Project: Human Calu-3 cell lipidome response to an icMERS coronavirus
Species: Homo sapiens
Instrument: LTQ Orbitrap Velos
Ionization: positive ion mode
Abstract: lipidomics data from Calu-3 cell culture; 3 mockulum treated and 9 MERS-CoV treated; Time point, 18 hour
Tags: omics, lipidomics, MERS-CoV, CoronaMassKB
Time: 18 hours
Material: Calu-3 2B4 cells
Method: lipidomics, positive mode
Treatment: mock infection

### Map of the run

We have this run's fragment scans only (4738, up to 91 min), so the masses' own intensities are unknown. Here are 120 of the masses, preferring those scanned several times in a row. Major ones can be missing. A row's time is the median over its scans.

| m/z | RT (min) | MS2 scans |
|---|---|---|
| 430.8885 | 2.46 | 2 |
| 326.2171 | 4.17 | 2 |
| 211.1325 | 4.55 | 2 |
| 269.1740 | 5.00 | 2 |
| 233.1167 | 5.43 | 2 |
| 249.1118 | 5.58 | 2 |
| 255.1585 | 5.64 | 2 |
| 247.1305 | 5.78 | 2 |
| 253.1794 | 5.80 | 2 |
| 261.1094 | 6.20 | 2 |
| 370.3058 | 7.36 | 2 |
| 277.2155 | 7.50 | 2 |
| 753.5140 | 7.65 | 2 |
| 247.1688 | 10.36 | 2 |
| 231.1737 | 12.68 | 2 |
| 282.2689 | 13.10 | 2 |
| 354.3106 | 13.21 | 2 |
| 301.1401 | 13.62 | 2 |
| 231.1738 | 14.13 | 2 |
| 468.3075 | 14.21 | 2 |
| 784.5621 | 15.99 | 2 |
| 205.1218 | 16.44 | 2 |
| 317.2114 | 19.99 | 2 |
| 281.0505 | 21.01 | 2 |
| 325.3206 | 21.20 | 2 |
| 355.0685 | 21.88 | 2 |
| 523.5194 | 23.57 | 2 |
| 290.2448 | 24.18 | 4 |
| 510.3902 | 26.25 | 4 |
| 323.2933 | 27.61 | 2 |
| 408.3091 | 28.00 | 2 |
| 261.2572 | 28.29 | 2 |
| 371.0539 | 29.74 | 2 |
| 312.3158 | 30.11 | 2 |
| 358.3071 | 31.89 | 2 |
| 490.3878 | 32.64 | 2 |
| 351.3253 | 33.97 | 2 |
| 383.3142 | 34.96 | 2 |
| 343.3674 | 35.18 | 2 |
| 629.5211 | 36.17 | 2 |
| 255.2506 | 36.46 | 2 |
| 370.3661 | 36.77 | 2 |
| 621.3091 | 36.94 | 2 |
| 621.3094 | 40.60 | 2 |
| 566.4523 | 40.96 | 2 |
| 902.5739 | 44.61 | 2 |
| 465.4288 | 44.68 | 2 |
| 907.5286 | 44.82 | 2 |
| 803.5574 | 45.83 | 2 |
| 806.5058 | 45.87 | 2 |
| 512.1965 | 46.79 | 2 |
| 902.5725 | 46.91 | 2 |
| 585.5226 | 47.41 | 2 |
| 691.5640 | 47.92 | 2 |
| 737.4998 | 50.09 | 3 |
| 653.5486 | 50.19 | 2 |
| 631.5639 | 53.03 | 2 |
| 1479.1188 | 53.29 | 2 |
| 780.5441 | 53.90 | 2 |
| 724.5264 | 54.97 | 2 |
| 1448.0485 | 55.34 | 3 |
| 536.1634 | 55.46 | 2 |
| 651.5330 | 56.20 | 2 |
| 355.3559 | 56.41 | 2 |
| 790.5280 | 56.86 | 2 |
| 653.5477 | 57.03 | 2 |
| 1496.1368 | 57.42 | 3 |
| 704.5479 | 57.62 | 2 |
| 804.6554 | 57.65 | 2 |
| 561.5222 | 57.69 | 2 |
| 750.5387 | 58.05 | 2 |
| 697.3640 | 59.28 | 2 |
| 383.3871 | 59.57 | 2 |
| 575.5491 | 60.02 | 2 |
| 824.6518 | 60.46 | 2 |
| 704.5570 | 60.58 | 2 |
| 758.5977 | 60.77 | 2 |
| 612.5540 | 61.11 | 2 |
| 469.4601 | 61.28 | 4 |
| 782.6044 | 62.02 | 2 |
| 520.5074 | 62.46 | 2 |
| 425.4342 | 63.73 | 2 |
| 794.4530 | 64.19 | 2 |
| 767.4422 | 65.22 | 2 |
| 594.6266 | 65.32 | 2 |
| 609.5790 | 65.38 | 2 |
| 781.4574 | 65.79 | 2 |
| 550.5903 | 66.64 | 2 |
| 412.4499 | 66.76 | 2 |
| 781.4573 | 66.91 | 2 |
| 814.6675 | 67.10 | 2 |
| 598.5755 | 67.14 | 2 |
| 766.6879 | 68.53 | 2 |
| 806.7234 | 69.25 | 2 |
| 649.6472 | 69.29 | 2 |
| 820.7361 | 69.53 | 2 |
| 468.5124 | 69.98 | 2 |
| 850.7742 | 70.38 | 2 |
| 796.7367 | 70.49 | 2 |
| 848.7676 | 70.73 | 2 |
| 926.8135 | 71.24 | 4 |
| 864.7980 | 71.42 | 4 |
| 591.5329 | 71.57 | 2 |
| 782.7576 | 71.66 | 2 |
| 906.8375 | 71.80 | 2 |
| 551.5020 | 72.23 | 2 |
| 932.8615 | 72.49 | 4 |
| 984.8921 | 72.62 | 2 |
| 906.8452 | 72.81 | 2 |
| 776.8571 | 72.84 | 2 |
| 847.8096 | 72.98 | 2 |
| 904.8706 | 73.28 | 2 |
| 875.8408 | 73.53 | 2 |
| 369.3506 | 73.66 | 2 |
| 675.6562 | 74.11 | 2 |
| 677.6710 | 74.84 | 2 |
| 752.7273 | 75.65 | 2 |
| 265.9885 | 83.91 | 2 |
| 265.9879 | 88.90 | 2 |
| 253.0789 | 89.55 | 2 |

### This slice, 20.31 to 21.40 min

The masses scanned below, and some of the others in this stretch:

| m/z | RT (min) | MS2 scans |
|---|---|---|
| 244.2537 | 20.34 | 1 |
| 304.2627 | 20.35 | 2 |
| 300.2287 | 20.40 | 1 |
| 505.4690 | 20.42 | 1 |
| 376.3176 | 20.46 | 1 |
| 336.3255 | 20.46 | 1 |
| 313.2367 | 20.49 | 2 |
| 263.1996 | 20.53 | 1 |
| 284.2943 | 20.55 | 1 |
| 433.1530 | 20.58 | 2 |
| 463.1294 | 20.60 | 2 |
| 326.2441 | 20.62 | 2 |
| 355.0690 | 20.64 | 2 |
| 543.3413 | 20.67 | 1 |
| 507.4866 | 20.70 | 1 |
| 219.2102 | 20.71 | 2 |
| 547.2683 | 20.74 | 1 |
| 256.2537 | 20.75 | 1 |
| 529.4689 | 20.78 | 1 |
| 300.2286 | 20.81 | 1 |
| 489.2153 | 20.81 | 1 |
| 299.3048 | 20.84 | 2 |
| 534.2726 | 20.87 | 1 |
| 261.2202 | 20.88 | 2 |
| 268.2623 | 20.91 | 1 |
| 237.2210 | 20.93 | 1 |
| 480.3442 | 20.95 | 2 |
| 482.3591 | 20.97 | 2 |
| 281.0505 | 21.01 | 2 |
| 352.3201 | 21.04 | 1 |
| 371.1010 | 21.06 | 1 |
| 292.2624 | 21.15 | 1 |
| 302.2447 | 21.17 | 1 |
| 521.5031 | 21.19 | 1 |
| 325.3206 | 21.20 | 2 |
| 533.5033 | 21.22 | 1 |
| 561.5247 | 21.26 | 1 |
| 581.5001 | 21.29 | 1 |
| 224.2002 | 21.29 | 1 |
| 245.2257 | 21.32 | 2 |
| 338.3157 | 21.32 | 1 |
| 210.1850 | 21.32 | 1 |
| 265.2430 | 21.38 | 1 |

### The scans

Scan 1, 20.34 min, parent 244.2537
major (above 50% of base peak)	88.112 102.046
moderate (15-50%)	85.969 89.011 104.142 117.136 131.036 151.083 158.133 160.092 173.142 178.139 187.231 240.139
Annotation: No formula scored well. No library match.

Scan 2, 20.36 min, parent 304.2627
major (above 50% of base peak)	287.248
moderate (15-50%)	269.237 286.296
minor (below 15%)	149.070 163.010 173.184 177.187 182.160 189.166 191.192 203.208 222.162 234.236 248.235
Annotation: Best ion formula, uncertain: C20H34NO+. Some main peaks are unassigned, so the spectrum may be mixed.

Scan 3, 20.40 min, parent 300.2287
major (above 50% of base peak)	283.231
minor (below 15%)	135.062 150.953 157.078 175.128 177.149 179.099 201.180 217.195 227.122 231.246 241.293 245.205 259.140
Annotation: Ion formula C18H31NNaO+; adduct and structure open. This ion alone may not settle the call. Some main peaks are unassigned, so the spectrum may be mixed.

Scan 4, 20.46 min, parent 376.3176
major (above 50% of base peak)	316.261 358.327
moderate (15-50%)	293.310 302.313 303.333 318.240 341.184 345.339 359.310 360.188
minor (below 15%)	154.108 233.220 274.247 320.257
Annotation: Small ions: 154.108 C6H12N5+. No formula scored well. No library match.

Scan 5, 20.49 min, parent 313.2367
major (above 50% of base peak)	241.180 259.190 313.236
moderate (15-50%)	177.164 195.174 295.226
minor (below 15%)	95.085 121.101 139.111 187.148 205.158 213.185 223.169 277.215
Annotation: Best ion formula, uncertain: C18H33O4+. Confidence 0.67.
Ranked candidates for C18H32O4 [M+H]+:
  1,6-dioxacycloicosane-7,20-dione, O=C1CCCCCCCCCCCCC(=O)OCCCCO1 38%
  something else 62%
Assigned peaks:
  m/z 313.236 C18H33O4+ precursor
  m/z 295.226 C18H31O3+
  m/z 259.190 C14H27O4+
  m/z 241.180 C14H25O3+
  m/z 223.169 C14H23O2+
  m/z 195.174 C13H23O+
  m/z 177.164 C13H21+
  m/z 121.101 C9H13+

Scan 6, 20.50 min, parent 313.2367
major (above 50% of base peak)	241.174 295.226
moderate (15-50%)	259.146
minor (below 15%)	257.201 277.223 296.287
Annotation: Best ion formula, uncertain: C18H33O4+. Some main peaks are unassigned, so the spectrum may be mixed.

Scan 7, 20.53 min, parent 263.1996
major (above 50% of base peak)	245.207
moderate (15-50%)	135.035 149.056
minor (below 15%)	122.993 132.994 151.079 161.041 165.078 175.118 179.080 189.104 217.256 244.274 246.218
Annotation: Ion formula C17H27O2+; adduct and structure open. This scan alone may not settle the call. Some main peaks are unassigned, so the spectrum may be mixed.

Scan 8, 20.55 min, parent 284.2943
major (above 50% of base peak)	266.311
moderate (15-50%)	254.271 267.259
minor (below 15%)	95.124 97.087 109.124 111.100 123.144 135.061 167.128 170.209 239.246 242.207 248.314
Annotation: Best ion formula, uncertain: C18H38NO+. Some main peaks are unassigned, so the spectrum may be mixed.

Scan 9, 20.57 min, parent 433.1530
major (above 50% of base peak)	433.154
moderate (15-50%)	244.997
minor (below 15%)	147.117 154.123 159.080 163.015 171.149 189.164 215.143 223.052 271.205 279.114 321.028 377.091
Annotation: Mass differences fit C4H8 to 377.091. Small ions: 171.149 C9H19N2O+, 154.123 C9H16NO+, 147.117 C11H15+. No formula scored well. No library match.

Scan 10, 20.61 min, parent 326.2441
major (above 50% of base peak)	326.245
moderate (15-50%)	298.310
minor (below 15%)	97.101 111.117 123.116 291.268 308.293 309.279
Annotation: Ion formula C20H33NNaO+; adduct and structure open. This ion alone may not settle the call.

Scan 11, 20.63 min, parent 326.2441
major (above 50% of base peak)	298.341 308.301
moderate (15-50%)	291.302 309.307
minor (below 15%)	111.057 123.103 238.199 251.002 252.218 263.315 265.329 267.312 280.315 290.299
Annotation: Ion formula C20H33NNaO+; adduct and structure open. This ion alone may not settle the call. Some main peaks are unassigned, so the spectrum may be mixed.

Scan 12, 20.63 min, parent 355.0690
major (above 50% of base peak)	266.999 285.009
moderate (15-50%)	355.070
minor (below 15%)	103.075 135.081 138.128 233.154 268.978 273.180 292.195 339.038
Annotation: Likely siloxane background ion. Confidence 0.95.

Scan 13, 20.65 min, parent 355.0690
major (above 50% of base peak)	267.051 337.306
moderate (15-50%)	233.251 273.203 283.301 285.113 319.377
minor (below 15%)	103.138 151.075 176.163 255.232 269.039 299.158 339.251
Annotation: Likely siloxane background ion. This scan alone may not settle the call. Confidence 0.93.

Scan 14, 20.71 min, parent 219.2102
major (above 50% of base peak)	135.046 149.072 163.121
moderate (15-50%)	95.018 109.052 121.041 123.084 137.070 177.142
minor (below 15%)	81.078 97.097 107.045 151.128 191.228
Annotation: Ion formula C16H27+; adduct and structure open. This scan alone may not settle the call. Some main peaks are unassigned, so the spectrum may be mixed.

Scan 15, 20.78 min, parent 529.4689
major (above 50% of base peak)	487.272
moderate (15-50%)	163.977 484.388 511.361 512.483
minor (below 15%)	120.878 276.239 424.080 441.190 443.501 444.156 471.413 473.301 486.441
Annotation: Best ion formula, uncertain: C32H62N2NaO2+. This ion alone may not settle the call. Some main peaks are unassigned, so the spectrum may be mixed.

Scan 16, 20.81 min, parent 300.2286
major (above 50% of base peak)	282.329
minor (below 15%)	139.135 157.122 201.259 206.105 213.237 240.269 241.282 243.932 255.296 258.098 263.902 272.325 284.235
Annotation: Ion formula C18H31NNaO+; adduct and structure open. This ion alone may not settle the call. Some main peaks are unassigned, so the spectrum may be mixed.

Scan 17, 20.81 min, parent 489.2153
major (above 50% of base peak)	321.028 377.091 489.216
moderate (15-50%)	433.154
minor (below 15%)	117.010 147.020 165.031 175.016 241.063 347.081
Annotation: Mass differences fit C4H8 to 433.154. Formula candidates: C23H39O7P2+, score 0.23; C28H35NaO4P+, score 0.16. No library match.

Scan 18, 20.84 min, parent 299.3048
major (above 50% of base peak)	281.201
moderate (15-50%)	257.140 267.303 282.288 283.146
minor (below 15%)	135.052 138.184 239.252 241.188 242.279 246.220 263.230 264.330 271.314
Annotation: Best ion formula, uncertain: C18H39N2O+. This scan alone may not settle the call. Some main peaks are unassigned, so the spectrum may be mixed.

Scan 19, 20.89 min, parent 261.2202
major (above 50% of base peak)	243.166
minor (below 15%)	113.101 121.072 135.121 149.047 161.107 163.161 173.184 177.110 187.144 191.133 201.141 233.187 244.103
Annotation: Ion formula C18H29O+; adduct and structure open. This scan alone may not settle the call. Some main peaks are unassigned, so the spectrum may be mixed.

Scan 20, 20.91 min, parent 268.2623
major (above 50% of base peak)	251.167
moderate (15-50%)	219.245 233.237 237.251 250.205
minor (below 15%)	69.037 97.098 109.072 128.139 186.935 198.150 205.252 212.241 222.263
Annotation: Best ion formula, uncertain: C17H34NO+. This scan alone may not settle the call. Some main peaks are unassigned, so the spectrum may be mixed.

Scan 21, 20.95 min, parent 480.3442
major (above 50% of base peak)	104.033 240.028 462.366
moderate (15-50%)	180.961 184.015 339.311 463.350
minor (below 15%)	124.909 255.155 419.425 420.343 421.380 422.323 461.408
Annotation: Ion formula C24H51NO6P+; adduct and structure open. This scan alone may not settle the call.

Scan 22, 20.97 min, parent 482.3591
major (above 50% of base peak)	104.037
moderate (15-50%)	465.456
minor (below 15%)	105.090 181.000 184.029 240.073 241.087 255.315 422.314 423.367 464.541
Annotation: Ion formula C24H53NO6P+; adduct and structure open. This scan alone may not settle the call.

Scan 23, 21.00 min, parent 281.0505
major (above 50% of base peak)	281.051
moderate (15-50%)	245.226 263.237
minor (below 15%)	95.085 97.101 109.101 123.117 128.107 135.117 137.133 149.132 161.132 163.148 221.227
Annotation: No formula scored well. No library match.

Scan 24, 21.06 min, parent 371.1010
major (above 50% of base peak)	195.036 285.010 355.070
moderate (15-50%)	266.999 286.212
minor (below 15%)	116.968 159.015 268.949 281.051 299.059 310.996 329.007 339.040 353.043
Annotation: Likely siloxane background ion. Confidence 0.95.

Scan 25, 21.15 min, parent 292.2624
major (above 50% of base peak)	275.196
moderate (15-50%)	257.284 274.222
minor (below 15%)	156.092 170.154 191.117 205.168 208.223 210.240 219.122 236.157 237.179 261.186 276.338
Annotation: Best ion formula, uncertain: C19H34NO+. Some main peaks are unassigned, so the spectrum may be mixed.

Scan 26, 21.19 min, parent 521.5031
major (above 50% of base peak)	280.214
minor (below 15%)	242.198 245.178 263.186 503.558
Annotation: Formula candidates: C33H65N2O2+, score 0.50. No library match.

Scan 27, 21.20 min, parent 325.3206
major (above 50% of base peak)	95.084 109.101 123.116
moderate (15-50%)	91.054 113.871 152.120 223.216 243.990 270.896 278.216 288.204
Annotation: Best ion formula, uncertain: C20H41N2O+. Confidence 0.68.
Assigned peaks:
  m/z 223.216 C14H27N2+
  m/z 123.116 C9H15+
  m/z 109.101 C8H13+
  m/z 95.084 C7H11+
  m/z 91.054 C7H7+

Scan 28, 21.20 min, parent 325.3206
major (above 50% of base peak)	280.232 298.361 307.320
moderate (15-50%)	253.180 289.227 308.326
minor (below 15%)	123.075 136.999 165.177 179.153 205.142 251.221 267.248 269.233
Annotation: Best ion formula, uncertain: C20H41N2O+. This scan alone may not settle the call. Some main peaks are unassigned, so the spectrum may be mixed.

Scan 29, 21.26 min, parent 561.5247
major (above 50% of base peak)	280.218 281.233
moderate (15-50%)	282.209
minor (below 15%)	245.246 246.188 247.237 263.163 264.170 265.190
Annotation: Best ion formula, uncertain: C36H67N2O2+. The selected precursor is its M+2 isotope peak.

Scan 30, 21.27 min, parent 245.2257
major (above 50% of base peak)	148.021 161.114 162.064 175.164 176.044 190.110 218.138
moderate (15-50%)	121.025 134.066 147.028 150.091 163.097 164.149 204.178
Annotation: Best ion formula, uncertain: C18H29+. This ion alone may not settle the call. Some main peaks are unassigned, so the spectrum may be mixed.

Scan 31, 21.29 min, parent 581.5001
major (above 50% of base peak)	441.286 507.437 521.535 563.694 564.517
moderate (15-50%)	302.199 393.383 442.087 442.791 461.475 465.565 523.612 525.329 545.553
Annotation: Best ion formula, uncertain: C36H66N2NaO2+. This ion alone may not settle the call. Some main peaks are unassigned, so the spectrum may be mixed.

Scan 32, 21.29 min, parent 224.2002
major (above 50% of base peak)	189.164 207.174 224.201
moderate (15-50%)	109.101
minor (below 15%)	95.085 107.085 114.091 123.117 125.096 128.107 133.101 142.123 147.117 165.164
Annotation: Tentatively the lipid FA 14:2 amide (C14H25NO, [M+H]+). Confidence 0.75.
Assigned peaks:
  m/z 224.201 C14H26NO+ precursor
  m/z 207.174 C14H23O+
  m/z 189.164 C14H21+
  m/z 165.164 C12H21+
  m/z 147.117 C11H15+
  m/z 142.123 C8H16NO+
  m/z 128.107 C7H14NO+
  m/z 125.096 C8H13O+
  m/z 123.117 C9H15+
  m/z 114.091 C6H12NO+
  m/z 109.101 C8H13+
  m/z 107.085 C8H11+
  m/z 95.085 C7H11+

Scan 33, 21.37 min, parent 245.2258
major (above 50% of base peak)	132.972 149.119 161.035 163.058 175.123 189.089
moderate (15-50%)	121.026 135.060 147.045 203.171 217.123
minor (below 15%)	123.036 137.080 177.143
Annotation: Best ion formula, uncertain: C18H29+. This ion alone may not settle the call. Some main peaks are unassigned, so the spectrum may be mixed.

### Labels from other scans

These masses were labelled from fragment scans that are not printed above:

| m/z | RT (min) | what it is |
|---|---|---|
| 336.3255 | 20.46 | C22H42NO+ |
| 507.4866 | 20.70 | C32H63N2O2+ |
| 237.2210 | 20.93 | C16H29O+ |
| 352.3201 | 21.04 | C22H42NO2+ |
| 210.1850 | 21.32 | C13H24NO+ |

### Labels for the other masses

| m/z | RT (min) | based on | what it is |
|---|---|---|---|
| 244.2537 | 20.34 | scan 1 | unknown |
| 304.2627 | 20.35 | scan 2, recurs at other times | tentatively C20H34NO+ (the spectrum may be mixed) (perhaps background, or a peak's tail) |
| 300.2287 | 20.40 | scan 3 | probably C18H31NNaO+ (the spectrum may be mixed) |
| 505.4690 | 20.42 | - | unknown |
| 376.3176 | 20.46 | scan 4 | unknown |
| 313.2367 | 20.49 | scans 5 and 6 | tentatively C18H33O4+ |
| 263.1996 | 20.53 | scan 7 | probably C17H27O2+ (the spectrum may be mixed) |
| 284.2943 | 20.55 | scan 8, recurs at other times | tentatively C18H38NO+ (the spectrum may be mixed) (perhaps background, or a peak's tail) |
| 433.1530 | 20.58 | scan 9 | unknown |
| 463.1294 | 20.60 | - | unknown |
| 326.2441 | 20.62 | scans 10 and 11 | probably C20H33NNaO+ |
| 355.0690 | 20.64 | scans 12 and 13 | probably a siloxane background ion |
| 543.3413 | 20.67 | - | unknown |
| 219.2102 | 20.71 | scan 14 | probably C16H27+ (the spectrum may be mixed) |
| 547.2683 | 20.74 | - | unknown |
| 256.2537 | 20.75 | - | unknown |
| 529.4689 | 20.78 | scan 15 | tentatively C32H62N2NaO2+ (the spectrum may be mixed) |
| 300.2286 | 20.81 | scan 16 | probably C18H31NNaO+ (the spectrum may be mixed) |
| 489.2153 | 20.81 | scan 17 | unknown |
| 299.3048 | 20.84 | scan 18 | tentatively C18H39N2O+ (the spectrum may be mixed) |
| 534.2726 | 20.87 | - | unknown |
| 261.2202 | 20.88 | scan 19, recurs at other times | probably C18H29O+ (the spectrum may be mixed) (perhaps background, or a peak's tail) |
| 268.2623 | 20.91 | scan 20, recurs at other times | tentatively C17H34NO+ (the spectrum may be mixed) (perhaps background, or a peak's tail) |
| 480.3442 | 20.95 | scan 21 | probably C24H51NO6P+ |
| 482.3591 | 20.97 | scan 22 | probably C24H53NO6P+ |
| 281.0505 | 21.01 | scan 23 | unknown |
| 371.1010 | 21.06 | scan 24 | probably a siloxane background ion |
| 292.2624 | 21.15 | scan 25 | tentatively C19H34NO+ (the spectrum may be mixed) |
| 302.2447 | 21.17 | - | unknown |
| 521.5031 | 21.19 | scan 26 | unknown |
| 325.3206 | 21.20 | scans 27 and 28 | tentatively C20H41N2O+ |
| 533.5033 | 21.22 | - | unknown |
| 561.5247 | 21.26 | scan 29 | perhaps an isotope peak of C36H67N2O2+ |
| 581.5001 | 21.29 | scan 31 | tentatively C36H66N2NaO2+ (the spectrum may be mixed) |
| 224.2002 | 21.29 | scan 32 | tentatively FA 14:2 amide, C14H25NO [M+H]+ |
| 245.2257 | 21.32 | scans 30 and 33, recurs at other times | tentatively C18H29+ (the spectrum may be mixed) (perhaps background, or a peak's tail) |
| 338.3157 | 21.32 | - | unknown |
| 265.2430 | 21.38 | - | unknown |